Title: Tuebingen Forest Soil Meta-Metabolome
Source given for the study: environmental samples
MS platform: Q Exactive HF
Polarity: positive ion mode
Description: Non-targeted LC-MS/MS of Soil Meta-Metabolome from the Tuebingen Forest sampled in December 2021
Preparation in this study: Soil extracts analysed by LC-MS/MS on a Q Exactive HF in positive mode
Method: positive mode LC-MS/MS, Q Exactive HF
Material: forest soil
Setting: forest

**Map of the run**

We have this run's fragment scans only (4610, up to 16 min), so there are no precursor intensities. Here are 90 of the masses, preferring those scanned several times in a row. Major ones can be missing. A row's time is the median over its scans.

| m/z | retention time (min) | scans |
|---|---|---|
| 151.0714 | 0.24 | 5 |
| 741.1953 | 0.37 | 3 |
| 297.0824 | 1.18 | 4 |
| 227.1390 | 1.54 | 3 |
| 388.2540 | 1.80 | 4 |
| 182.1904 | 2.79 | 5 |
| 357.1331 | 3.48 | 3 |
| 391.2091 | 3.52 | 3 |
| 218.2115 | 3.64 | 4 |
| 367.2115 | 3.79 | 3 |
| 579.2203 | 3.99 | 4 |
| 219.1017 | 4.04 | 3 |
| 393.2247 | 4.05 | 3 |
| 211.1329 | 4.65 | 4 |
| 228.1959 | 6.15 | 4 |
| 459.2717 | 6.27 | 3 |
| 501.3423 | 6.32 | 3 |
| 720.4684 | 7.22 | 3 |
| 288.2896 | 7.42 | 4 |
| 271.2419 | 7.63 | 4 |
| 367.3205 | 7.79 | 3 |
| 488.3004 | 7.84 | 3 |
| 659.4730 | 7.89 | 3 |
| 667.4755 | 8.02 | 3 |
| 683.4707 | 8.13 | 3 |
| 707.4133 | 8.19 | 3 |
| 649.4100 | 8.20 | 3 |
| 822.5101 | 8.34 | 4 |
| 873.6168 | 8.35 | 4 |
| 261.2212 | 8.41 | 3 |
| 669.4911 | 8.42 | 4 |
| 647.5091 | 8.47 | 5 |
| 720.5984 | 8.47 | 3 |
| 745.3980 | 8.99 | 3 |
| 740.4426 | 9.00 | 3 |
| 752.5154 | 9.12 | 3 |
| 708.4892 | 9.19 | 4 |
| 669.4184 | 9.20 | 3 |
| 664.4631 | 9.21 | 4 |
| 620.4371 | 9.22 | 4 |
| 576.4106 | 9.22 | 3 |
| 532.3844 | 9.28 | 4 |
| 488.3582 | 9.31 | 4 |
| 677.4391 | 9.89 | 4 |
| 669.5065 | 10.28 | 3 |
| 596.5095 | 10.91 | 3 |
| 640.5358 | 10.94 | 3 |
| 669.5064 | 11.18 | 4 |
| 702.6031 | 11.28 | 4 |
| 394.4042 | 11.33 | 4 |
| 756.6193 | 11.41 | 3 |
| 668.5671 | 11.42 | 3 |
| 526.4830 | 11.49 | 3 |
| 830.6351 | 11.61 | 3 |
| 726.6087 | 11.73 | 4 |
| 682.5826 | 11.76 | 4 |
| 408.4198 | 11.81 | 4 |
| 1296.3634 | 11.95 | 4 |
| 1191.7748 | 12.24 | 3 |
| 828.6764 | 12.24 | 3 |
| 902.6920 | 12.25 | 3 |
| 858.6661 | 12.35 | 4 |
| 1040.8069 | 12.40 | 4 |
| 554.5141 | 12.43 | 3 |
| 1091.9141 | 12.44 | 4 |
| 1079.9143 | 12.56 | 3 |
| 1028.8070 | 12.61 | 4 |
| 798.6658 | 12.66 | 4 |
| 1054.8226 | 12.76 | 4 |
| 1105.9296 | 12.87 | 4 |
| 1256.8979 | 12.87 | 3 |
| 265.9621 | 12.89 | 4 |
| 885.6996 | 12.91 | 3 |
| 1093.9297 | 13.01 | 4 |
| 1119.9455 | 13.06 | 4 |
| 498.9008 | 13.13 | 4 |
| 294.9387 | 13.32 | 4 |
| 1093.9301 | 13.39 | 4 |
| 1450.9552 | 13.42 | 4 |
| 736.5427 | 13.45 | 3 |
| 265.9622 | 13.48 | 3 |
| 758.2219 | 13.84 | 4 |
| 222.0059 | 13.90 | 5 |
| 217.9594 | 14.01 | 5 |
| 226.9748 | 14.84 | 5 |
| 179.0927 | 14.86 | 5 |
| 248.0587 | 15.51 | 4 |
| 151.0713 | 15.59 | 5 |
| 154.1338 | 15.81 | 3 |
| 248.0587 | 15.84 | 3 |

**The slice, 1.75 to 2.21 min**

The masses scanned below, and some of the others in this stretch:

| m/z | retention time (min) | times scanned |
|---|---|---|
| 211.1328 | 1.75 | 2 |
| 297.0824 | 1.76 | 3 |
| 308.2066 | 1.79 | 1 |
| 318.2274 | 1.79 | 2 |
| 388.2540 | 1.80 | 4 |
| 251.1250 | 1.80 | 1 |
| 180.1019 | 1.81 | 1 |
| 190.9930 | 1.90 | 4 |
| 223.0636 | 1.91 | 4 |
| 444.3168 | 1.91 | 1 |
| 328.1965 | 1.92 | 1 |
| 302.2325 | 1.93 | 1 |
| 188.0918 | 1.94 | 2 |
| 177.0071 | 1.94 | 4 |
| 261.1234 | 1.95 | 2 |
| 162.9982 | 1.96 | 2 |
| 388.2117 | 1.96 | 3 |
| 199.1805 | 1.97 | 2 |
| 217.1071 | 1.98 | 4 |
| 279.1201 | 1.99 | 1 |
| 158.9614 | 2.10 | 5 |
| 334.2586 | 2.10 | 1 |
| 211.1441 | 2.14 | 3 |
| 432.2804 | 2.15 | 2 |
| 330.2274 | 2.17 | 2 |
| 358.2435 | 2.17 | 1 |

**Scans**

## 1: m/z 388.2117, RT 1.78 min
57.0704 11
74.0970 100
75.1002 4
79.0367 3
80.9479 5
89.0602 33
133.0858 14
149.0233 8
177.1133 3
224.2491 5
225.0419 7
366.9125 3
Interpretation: Best ion formula, uncertain: C22H30NO5+. Estimated probability 0.58.
Annotated peaks: 57.0704 C4H9+; 149.0233 C8H5O3+

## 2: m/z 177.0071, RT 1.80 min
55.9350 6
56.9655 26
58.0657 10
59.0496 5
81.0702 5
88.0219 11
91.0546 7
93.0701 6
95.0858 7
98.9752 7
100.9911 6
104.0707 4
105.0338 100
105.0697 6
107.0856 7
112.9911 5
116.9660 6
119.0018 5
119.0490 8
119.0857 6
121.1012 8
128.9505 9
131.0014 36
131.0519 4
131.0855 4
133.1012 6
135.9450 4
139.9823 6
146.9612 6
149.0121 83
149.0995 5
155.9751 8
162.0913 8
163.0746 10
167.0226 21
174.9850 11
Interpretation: Probably not a sample metabolite as such: calcium adduct ion, CaC4H9O5+. A better scan would help confirm this. Estimated probability 0.95.

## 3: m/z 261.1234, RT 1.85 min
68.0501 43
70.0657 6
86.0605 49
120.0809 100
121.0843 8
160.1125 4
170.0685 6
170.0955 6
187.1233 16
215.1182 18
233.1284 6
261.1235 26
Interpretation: Likely cyclo(-L-Phe-D-6-Hyp), O=C1C(Cc2ccccc2)N=C(O)C2(O)CCCN12 or a close isomer (C14H16N2O3, [M+H]+). Estimated probability 0.72. Likely class: Carboxylic acids and derivatives.
Annotated peaks: 68.0501 C4H6N+; 70.0657 C4H8N+; 86.0605 C4H8NO+; 120.0809 C8H10N+; 187.1233 C12H15N2+; 215.1182 C13H15N2O+; 233.1284 C13H17N2O2+; 261.1235 C14H17N2O3+ (precursor)

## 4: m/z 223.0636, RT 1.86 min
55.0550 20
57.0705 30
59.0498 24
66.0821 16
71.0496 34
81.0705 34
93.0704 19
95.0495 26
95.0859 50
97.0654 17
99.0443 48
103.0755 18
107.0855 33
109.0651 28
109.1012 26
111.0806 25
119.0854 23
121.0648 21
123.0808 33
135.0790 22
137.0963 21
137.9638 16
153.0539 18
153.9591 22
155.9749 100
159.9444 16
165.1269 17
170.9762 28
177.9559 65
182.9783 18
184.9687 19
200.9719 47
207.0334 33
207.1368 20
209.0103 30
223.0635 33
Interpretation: By mass alone: 121.0648 C8H9O+, 119.0854 C9H11+, 111.0806 C7H11O+, 109.0651 C7H9O+, 107.0855 C8H11+, 103.0755 C5H11O2+, 99.0443 C5H7O2+, 97.0654 C6H9O+, 95.0859 C7H11+, 95.0495 C6H7O+, 93.0704 C7H9+, 71.0496 C4H7O+. Formula: undetermined. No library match.

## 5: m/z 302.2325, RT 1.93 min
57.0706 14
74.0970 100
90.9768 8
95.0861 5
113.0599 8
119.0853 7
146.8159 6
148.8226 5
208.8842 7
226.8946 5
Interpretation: Ion formula C16H32NO4+; adduct and structure open. Estimated probability 0.95.
Annotated peaks: 57.0706 C4H9+; 74.0970 C4H12N+; 95.0861 C7H11+; 113.0599 C6H9O2+; 119.0853 C9H11+

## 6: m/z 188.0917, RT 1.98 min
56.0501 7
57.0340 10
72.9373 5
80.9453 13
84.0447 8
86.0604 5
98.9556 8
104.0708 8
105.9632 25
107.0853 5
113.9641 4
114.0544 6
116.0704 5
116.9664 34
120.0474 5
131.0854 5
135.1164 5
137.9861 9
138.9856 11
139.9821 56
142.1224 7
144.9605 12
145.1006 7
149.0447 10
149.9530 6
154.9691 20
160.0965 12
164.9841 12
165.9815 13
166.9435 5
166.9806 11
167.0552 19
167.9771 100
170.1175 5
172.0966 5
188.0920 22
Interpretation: Precursor loses CO to 160.0965. By mass alone: 172.0966 C8H14NO3+, 104.0708 C4H10NO2+, 84.0447 C4H6NO+, 57.0340 C3H5O+. Formula: undetermined. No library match.

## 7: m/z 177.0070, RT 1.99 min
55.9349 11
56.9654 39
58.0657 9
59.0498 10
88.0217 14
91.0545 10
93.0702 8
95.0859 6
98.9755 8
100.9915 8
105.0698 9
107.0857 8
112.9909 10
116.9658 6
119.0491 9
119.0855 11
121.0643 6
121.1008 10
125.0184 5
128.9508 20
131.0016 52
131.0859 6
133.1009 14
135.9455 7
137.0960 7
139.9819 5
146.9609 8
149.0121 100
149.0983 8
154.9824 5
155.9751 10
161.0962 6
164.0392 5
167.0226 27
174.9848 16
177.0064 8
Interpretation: Probably not a sample metabolite as such: calcium adduct ion, CaC4H9O5+. A better scan would help confirm this. Estimated probability 0.95.

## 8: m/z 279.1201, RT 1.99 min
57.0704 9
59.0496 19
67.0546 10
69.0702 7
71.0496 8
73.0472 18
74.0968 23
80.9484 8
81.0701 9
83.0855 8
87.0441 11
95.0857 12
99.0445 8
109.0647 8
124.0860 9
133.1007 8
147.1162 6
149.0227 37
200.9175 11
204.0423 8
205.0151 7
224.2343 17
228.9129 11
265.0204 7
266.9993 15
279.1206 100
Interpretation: Best ion formula, uncertain: C13H20NaO5+. Estimated probability 0.57.
Annotated peaks: 57.0704 C4H9+; 59.0496 C3H7O+; 67.0546 C5H7+; 69.0702 C5H9+; 71.0496 C4H7O+; 81.0701 C6H9+; 83.0855 C6H11+; 87.0441 C4H7O2+; 95.0857 C7H11+; 99.0445 C5H7O2+; 109.0647 C7H9O+; 149.0227 C8H5O3+; 279.1206 C13H20NaO5+ (precursor)

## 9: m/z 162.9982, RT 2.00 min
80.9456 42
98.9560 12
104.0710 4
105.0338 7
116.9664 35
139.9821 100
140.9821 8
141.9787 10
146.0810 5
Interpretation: Likely inorganic or metal-containing ion. Estimated probability 0.80.

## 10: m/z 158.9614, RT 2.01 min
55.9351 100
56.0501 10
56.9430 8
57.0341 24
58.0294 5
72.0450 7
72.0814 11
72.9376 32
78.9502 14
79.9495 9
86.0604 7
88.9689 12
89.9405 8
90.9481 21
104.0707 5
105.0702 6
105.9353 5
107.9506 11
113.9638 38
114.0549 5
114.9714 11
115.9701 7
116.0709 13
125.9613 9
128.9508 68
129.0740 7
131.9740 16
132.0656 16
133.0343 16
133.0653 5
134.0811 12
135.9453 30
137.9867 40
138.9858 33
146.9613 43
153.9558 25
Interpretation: Likely salt cluster ion. Estimated probability 0.80.

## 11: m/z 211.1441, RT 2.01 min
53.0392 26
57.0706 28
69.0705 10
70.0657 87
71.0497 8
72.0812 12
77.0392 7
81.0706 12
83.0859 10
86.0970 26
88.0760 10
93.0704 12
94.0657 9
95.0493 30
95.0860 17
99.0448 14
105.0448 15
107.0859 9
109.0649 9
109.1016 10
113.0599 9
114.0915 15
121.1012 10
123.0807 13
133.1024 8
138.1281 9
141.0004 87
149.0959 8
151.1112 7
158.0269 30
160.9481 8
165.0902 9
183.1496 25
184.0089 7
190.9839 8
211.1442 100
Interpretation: Best ion formula, uncertain: C11H19N2O2+. Estimated probability 0.87.
Possible structures for C11H18N2O2 [M+H]+ (probability): Cyclo(proline-leucine), CC(C)CC1NC(=O)C2CCCN2C1=O (0.34); not listed (0.66)
Annotated peaks: 53.0392 C4H5+; 57.0706 C4H9+; 69.0705 C5H9+; 70.0657 C4H8N+; 71.0497 C4H7O+; 72.0812 C4H10N+; 77.0392 C6H5+; 81.0706 C6H9+; 83.0859 C6H11+; 86.0970 C5H12N+; 88.0760 C4H10NO+; 93.0704 C7H9+; 94.0657 C6H8N+; 95.0493 C6H7O+; 95.0860 C7H11+; 99.0448 C5H7O2+; 105.0448 C6H5N2+; 107.0859 C8H11+; 109.0649 C7H9O+; 109.1016 C8H13+; 113.0599 C6H9O2+; 114.0915 C6H12NO+; 123.0807 C8H11O+; 138.1281 C9H16N+; 149.0959 C10H13O+; 151.1112 C10H15O+; 183.1496 C10H19N2O+; 211.1442 C11H19N2O2+ (precursor)

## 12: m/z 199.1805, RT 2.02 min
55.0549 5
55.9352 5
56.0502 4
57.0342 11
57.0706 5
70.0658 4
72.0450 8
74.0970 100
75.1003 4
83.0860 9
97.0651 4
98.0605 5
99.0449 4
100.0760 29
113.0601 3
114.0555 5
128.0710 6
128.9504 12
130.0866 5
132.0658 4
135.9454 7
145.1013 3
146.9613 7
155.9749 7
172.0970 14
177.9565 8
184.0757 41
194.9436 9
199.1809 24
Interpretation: By mass alone: 100.0760 C5H10NO+, 98.0605 C5H8NO+, 83.0860 C6H11+. Formula: undetermined. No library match.

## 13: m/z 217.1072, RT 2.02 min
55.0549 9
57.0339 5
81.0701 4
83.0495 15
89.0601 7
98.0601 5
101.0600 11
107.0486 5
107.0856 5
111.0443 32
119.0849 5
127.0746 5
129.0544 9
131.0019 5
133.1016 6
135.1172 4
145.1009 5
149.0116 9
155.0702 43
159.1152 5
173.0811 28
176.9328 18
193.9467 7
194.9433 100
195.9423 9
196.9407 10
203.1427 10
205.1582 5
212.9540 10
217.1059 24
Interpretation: Best ion formula, uncertain: C10H17O5+. This ion alone may not settle the call. Estimated probability 0.83.
Annotated peaks: 55.0549 C4H7+; 57.0339 C3H5O+; 83.0495 C5H7O+; 89.0601 C4H9O2+; 101.0600 C5H9O2+; 107.0486 C7H7O+; 107.0856 C8H11+; 111.0443 C6H7O2+; 119.0849 C9H11+; 127.0746 C7H11O2+; 129.0544 C6H9O3+; 155.0702 C8H11O3+; 173.0811 C8H13O4+; 217.1059 C10H17O5+ (precursor)

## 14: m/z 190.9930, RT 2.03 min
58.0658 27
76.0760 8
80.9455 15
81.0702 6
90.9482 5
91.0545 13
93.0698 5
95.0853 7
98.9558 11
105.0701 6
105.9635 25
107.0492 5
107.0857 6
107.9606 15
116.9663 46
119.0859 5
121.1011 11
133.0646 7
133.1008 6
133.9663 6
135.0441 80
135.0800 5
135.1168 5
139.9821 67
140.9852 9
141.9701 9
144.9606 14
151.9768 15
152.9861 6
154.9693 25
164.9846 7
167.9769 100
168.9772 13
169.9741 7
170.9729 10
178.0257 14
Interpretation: Likely inorganic or metal-containing ion. Estimated probability 0.80.

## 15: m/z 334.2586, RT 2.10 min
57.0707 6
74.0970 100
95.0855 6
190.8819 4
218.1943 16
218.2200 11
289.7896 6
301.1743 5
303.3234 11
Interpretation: Best ion formula, uncertain: C17H36NO5+. Estimated probability 0.73.
Annotated peaks: 57.0707 C4H9+; 74.0970 C4H12N+; 95.0855 C7H11+

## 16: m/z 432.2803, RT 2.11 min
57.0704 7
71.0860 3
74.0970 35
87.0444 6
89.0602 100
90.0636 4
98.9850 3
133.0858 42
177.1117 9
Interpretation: Ion formula C18H42NO10+; adduct and structure open. Estimated probability 1.00. Likely class: Organooxygen compounds.
Annotated peaks: 57.0704 C4H9+; 87.0444 C4H7O2+; 89.0602 C4H9O2+; 177.1117 C8H17O4+

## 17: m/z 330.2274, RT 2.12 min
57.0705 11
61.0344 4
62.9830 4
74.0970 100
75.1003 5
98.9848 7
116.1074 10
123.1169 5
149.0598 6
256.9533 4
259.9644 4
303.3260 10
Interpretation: Best ion formula, uncertain: C17H32NO5+. Estimated probability 0.80.
Annotated peaks: 57.0705 C4H9+; 74.0970 C4H12N+; 116.1074 C6H14NO+; 149.0598 C9H9O2+

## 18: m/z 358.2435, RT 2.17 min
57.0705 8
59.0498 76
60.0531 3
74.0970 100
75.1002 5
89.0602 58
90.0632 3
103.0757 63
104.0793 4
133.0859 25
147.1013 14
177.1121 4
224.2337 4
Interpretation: Ion formula C15H36NO8+; adduct and structure open. Estimated probability 1.00. Likely class: Organooxygen compounds.
Annotated peaks: 57.0705 C4H9+; 59.0498 C3H7O+; 89.0602 C4H9O2+; 103.0757 C5H11O2+; 147.1013 C7H15O3+; 177.1121 C8H17O4+

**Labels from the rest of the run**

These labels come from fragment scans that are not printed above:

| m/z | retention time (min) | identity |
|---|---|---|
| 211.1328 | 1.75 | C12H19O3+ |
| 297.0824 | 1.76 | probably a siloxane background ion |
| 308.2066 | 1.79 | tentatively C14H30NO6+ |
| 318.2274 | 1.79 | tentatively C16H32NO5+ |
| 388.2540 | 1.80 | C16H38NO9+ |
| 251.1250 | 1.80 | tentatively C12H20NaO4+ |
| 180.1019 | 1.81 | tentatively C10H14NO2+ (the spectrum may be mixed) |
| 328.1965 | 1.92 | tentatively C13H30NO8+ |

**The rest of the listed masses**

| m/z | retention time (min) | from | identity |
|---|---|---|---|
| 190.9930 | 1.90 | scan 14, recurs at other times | probably an inorganic or metal-containing ion (perhaps background, or a peak's tail) |
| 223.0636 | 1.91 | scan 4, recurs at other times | not assigned (perhaps background, or a peak's tail) |
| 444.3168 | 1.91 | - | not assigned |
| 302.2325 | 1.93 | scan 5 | C16H32NO4+ |
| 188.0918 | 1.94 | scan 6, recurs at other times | not assigned (perhaps background, or a peak's tail) |
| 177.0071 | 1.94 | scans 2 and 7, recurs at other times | probably a calcium adduct ion (perhaps background, or a peak's tail) |
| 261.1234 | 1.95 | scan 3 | likely cyclo(-L-Phe-D-6-Hyp) or an isomer, C14H16N2O3 [M+H]+ |
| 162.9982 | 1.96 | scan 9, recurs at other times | probably an inorganic or metal-containing ion (perhaps background, or a peak's tail) |
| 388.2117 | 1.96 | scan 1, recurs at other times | tentatively C22H30NO5+ (perhaps background, or a peak's tail) |
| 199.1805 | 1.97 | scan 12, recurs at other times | not assigned (perhaps background, or a peak's tail) |
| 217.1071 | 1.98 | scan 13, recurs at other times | tentatively C10H17O5+ (perhaps background, or a peak's tail) |
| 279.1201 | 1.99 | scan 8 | tentatively C13H20NaO5+ |
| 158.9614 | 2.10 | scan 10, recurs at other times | probably a salt cluster ion (perhaps background, or a peak's tail) |
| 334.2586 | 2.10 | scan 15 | tentatively C17H36NO5+ |
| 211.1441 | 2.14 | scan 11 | tentatively C11H19N2O2+ |
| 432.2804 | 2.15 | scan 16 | C18H42NO10+ |
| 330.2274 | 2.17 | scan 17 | tentatively C17H32NO5+ |
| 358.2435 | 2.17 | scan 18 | C15H36NO8+ |